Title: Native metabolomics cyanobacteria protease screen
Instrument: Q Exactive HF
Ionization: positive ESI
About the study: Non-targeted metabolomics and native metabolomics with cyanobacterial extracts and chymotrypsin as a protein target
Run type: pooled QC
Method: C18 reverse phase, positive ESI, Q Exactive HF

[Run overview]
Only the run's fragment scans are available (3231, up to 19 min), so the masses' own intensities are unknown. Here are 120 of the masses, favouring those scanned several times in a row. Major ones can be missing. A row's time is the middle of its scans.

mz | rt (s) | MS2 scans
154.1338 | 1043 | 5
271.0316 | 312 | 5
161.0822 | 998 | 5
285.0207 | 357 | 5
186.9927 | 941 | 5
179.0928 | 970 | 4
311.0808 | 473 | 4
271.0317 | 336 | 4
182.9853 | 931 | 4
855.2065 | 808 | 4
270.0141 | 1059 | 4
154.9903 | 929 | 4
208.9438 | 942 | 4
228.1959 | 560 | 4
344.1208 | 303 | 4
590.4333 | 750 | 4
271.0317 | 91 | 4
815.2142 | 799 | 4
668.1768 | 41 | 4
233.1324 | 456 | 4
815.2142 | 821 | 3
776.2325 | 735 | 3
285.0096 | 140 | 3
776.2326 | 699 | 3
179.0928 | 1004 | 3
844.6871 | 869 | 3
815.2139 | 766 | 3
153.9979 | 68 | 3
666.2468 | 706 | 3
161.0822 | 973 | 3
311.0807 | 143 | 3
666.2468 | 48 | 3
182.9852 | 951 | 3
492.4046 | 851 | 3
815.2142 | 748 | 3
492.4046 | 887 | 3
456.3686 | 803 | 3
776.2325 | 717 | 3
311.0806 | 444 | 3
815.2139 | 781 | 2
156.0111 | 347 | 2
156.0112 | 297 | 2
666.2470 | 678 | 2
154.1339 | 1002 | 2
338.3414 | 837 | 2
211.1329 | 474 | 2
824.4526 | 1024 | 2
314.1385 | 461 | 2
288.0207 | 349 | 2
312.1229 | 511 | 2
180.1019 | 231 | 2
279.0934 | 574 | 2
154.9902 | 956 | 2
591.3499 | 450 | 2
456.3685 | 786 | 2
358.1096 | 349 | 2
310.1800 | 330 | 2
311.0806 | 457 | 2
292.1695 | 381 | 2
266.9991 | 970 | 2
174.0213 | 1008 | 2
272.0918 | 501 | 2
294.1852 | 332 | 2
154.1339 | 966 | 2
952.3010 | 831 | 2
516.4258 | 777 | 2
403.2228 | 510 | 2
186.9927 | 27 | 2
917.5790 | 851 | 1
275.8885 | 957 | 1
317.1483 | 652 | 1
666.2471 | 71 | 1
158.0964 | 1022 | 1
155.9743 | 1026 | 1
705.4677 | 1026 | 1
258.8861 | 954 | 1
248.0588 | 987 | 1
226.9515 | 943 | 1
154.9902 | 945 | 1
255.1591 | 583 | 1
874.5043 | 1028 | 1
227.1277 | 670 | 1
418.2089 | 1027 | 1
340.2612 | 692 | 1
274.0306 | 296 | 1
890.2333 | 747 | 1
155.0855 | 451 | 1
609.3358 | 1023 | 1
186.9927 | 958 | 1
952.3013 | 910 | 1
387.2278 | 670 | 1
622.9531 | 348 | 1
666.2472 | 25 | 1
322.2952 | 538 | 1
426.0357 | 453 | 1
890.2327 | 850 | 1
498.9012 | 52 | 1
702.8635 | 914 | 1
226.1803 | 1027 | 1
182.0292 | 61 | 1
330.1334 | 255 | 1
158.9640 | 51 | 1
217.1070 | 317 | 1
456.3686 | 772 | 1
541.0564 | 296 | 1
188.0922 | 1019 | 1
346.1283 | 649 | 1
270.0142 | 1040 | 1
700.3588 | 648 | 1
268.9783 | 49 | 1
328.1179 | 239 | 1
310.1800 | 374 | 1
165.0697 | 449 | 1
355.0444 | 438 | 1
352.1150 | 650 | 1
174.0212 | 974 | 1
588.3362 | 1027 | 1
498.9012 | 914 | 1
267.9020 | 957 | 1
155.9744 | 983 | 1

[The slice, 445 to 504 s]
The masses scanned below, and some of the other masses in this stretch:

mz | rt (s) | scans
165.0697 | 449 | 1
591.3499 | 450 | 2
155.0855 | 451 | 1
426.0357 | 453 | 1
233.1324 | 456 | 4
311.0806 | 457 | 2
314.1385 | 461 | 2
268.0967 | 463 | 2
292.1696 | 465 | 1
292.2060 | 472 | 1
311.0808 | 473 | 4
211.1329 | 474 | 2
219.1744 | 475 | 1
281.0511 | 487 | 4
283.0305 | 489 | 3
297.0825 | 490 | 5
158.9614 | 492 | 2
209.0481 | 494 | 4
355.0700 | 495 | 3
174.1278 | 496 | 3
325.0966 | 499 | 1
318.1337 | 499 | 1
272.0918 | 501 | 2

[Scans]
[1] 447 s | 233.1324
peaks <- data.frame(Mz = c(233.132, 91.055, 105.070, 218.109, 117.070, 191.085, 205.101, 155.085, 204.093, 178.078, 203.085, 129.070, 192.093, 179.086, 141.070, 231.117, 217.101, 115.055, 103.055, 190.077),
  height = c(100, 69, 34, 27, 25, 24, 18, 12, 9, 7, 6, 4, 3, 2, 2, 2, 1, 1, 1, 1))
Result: Composition C18H17+; not identified further. Estimated probability 1.00.
Peak assignments: m/z 91.055 C7H7+; m/z 105.070 C8H9+; m/z 117.070 C9H9+; m/z 129.070 C10H9+; m/z 155.085 C12H11+ (C6H6 lost); m/z 178.078 C14H10+•; m/z 191.085 C15H11+ (C3H6 lost); m/z 203.085 C16H11+ (C2H6 lost); m/z 204.093 C16H12+•; m/z 205.101 C16H13+ (C2H4 lost); m/z 218.109 C17H14+•; m/z 233.132 precursor

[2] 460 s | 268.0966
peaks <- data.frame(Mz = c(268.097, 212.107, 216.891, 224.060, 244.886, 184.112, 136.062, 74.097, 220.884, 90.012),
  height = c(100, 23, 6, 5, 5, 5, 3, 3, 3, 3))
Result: Best ion formula, uncertain: C16H14NO3+.

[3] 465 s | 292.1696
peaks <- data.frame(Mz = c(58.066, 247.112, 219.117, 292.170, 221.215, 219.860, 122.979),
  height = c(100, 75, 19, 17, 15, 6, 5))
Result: [M+H]+ of C20H21NO; best candidate, uncertain: Cotriptyline, CN(C)CC(=O)C=C1c2ccccc2CCc2ccccc21. Estimated probability 0.52.
Possible structures for C20H21NO [M+H]+ (probability): Cotriptyline, CN(C)CC(=O)C=C1c2ccccc2CCc2ccccc21 (0.52); 2-(2,5-diphenylfuran-3-yl)-N,N-dimethylethanamine, CN(C)CCc1cc(-c2ccccc2)oc1-c1ccccc1 (0.24); not listed (0.24)
Peak assignments: m/z 58.066 C3H8N+; m/z 219.117 C17H15+ (C3H7NO lost); m/z 247.112 C18H15O+ (C2H7N lost); m/z 292.170 precursor

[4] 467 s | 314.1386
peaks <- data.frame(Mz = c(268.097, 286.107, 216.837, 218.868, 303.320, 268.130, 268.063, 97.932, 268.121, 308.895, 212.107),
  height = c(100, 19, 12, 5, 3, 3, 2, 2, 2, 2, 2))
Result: [M+H]+ of C18H19NO4, probably Coumarin 314, CCOC(=O)c1cc2cc3c4c(c2oc1=O)CCCN4CCC3. Estimated probability 0.88.
Possible structures for C18H19NO4 [M+H]+ (probability): Coumarin 314, CCOC(=O)c1cc2cc3c4c(c2oc1=O)CCCN4CCC3 (0.88); not listed (0.12)
Peak assignments: m/z 268.097 C16H14NO3+ (C2H6O lost); m/z 286.107 C16H16NO4+ (C2H4 lost)

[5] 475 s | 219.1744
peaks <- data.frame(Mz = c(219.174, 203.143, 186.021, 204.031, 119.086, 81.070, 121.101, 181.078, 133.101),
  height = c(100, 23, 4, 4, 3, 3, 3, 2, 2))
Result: C15H23O+; most likely C15H22O as [M+H]+. No structure assigned. Estimated probability 0.88.
Possible structures for C15H22O [M+H]+ (probability): 3,5-Di-tert-butylbenzaldehyde, CC(C)(C)c1cc(C=O)cc(C(C)(C)C)c1 (0.15); not listed (0.85)
Peak assignments: m/z 81.070 C6H9+; m/z 119.086 C9H11+; m/z 121.101 C9H13+ (C6H10O lost); m/z 133.101 C10H13+ (C5H10O lost); m/z 203.143 C14H19O+ (CH4 lost); m/z 219.174 precursor

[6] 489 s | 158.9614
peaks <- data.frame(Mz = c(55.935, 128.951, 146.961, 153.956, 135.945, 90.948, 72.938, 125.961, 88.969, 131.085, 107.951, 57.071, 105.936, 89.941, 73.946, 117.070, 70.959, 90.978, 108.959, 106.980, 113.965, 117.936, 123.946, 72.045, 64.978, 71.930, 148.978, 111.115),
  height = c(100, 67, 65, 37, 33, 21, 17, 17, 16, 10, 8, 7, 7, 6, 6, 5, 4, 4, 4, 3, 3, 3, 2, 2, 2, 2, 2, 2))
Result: Likely salt cluster ion. Estimated probability 0.80.

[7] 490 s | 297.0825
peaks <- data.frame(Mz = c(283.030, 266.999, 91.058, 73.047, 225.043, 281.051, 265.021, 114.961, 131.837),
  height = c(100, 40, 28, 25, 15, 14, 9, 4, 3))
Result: Probably not a sample metabolite as such: iron adduct ion, FeC10H25O4S+. Estimated probability 0.68.

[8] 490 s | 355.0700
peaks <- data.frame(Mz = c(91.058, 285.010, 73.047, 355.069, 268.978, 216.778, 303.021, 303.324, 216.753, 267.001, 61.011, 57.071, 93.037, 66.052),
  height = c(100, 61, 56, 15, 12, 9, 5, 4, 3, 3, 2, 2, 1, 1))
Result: Likely siloxane background ion. Estimated probability 0.95.

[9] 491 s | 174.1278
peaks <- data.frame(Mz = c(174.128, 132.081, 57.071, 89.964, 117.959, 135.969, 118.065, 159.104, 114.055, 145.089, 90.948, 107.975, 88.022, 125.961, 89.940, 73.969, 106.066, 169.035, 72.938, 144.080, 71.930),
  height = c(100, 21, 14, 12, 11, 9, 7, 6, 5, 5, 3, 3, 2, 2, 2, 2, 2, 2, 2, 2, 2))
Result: [M+H]+ of C12H15N; best candidate, uncertain: 2,2,4-Trimethyl-1,2-dihydroquinoline, CC1=CC(C)(C)Nc2ccccc21. Estimated probability 0.64.
Possible structures for C12H15N [M+H]+ (probability): 2,2,4-Trimethyl-1,2-dihydroquinoline, CC1=CC(C)(C)Nc2ccccc21 (0.64); 3-tert-butyl-1H-indole, CC(C)(C)c1c[nH]c2ccccc12 (0.06); 2-tert-butyl-3H-indole, CC(C)(C)C1=Nc2ccccc2C1 (0.04); not listed (0.26)
Peak assignments: m/z 57.071 C4H9+; m/z 106.066 C7H8N+ (C5H8 lost); m/z 118.065 C8H8N+ (C4H8 lost); m/z 132.081 C9H10N+ (C3H6 lost); m/z 144.080 C10H10N+ (C2H6 lost); m/z 145.089 C10H11N+•; m/z 159.104 C11H13N+•; m/z 174.128 precursor

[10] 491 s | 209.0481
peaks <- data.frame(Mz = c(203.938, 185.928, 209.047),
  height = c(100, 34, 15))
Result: Likely inorganic or metal-containing ion. This scan alone may not settle the call. Estimated probability 0.78.

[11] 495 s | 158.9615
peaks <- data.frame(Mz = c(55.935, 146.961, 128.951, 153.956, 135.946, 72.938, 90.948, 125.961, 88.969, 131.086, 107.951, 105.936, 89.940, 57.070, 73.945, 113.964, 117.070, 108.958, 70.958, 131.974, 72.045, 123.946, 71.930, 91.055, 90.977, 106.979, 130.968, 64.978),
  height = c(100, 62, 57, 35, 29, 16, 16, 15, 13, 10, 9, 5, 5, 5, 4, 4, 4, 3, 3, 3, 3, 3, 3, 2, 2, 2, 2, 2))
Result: Likely salt cluster ion. Estimated probability 0.80.

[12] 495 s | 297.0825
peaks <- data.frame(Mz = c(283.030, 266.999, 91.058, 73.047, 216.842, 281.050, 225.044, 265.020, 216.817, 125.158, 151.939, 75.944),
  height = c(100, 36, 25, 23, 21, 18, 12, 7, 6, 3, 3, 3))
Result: Probably not a sample metabolite as such: iron adduct ion, FeC10H25O4S+. Estimated probability 0.68.

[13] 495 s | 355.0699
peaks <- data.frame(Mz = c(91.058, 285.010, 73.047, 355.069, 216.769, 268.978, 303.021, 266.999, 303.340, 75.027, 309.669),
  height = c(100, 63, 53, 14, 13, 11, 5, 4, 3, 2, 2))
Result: Likely siloxane background ion. Estimated probability 0.95.

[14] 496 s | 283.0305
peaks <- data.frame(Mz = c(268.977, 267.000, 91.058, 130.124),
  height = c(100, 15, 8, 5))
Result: Likely inorganic or metal-containing ion. Estimated probability 0.80.

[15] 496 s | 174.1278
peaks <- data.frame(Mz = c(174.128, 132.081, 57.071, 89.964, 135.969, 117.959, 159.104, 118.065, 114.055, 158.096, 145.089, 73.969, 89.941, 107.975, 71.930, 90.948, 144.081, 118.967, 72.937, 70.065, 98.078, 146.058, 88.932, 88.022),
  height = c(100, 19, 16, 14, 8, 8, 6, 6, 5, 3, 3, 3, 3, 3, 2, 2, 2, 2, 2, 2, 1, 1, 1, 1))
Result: [M+H]+ of C12H15N; best candidate, uncertain: 2,2,4-Trimethyl-1,2-dihydroquinoline, CC1=CC(C)(C)Nc2ccccc21. Estimated probability 0.64.
Possible structures for C12H15N [M+H]+ (probability): 2,2,4-Trimethyl-1,2-dihydroquinoline, CC1=CC(C)(C)Nc2ccccc21 (0.64); 3-tert-butyl-1H-indole, CC(C)(C)c1c[nH]c2ccccc12 (0.06); 2-tert-butyl-3H-indole, CC(C)(C)C1=Nc2ccccc2C1 (0.04); not listed (0.26)
Peak assignments: m/z 57.071 C4H9+; m/z 70.065 C4H8N+; m/z 118.065 C8H8N+ (C4H8 lost); m/z 132.081 C9H10N+ (C3H6 lost); m/z 144.081 C10H10N+ (C2H6 lost); m/z 145.089 C10H11N+•; m/z 158.096 C11H12N+ (CH4 lost); m/z 159.104 C11H13N+•; m/z 174.128 precursor

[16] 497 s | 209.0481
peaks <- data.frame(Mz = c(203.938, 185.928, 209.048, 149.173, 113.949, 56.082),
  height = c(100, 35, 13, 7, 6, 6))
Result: Likely inorganic or metal-containing ion. This scan alone may not settle the call. Estimated probability 0.78.

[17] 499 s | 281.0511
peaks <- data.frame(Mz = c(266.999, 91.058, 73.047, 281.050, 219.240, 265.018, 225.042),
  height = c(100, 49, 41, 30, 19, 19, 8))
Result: Likely siloxane background ion. Estimated probability 0.95.

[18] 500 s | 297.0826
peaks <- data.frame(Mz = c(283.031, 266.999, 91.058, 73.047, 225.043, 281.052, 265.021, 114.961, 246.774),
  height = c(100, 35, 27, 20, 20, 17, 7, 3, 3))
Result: Probably not a sample metabolite as such: iron adduct ion, FeC10H25O4S+. Estimated probability 0.68.

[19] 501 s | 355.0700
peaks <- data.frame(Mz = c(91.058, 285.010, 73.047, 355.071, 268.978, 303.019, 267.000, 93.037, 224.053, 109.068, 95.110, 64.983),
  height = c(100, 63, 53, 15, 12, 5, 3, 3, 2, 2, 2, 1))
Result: Likely siloxane background ion. Estimated probability 0.95.

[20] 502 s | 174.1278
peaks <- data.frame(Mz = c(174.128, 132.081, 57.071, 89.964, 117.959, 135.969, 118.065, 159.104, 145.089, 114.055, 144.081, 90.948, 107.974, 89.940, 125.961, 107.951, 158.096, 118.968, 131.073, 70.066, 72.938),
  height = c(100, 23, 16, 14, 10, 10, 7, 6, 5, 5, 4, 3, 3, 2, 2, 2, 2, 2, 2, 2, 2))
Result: [M+H]+ of C12H15N; best candidate, uncertain: 2,2,4-Trimethyl-1,2-dihydroquinoline, CC1=CC(C)(C)Nc2ccccc21. Estimated probability 0.65.
Possible structures for C12H15N [M+H]+ (probability): 2,2,4-Trimethyl-1,2-dihydroquinoline, CC1=CC(C)(C)Nc2ccccc21 (0.65); 3-tert-butyl-1H-indole, CC(C)(C)c1c[nH]c2ccccc12 (0.06); 2-tert-butyl-3H-indole, CC(C)(C)C1=Nc2ccccc2C1 (0.04); not listed (0.25)
Peak assignments: m/z 57.071 C4H9+; m/z 70.066 C4H8N+; m/z 118.065 C8H8N+ (C4H8 lost); m/z 132.081 C9H10N+ (C3H6 lost); m/z 144.081 C10H10N+ (C2H6 lost); m/z 145.089 C10H11N+•; m/z 158.096 C11H12N+ (CH4 lost); m/z 159.104 C11H13N+•; m/z 174.128 precursor

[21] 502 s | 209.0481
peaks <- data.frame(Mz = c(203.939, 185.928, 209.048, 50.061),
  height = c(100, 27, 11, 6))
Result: Likely inorganic or metal-containing ion. This scan alone may not settle the call. Estimated probability 0.78.

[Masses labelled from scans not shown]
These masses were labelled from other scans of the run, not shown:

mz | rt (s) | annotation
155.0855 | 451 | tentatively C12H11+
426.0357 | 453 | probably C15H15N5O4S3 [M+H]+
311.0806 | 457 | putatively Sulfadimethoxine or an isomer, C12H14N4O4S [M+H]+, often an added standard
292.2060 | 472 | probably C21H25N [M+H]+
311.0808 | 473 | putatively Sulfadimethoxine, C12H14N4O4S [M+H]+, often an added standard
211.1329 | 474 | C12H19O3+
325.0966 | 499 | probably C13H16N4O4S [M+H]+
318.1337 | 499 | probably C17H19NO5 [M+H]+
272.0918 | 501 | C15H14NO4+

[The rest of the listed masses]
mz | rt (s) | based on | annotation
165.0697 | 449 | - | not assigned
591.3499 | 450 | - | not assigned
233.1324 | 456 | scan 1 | C18H17+
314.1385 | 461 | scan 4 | likely Coumarin 314, C18H19NO4 [M+H]+, usually a lab contaminant
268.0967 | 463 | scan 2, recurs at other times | tentatively C16H14NO3+ (perhaps background, or a peak's tail)
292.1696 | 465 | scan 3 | tentatively Cotriptyline, C20H21NO [M+H]+
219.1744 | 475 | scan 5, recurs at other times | probably C15H22O [M+H]+ (perhaps background, or a peak's tail)
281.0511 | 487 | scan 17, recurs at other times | probably a siloxane background ion (perhaps background, or a peak's tail)
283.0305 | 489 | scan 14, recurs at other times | probably an inorganic or metal-containing ion (perhaps background, or a peak's tail)
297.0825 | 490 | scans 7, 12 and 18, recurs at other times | probably an iron adduct ion (perhaps background, or a peak's tail)
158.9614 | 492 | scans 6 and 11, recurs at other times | probably a salt cluster ion (perhaps background, or a peak's tail)
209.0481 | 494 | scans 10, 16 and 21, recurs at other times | probably an inorganic or metal-containing ion (perhaps background, or a peak's tail)
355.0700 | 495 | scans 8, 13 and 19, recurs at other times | probably a siloxane background ion (perhaps background, or a peak's tail)
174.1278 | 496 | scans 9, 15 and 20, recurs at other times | tentatively 2,2,4-Trimethyl-1,2-dihydroquinoline, C12H15N [M+H]+, usually a lab contaminant (perhaps background, or a peak's tail)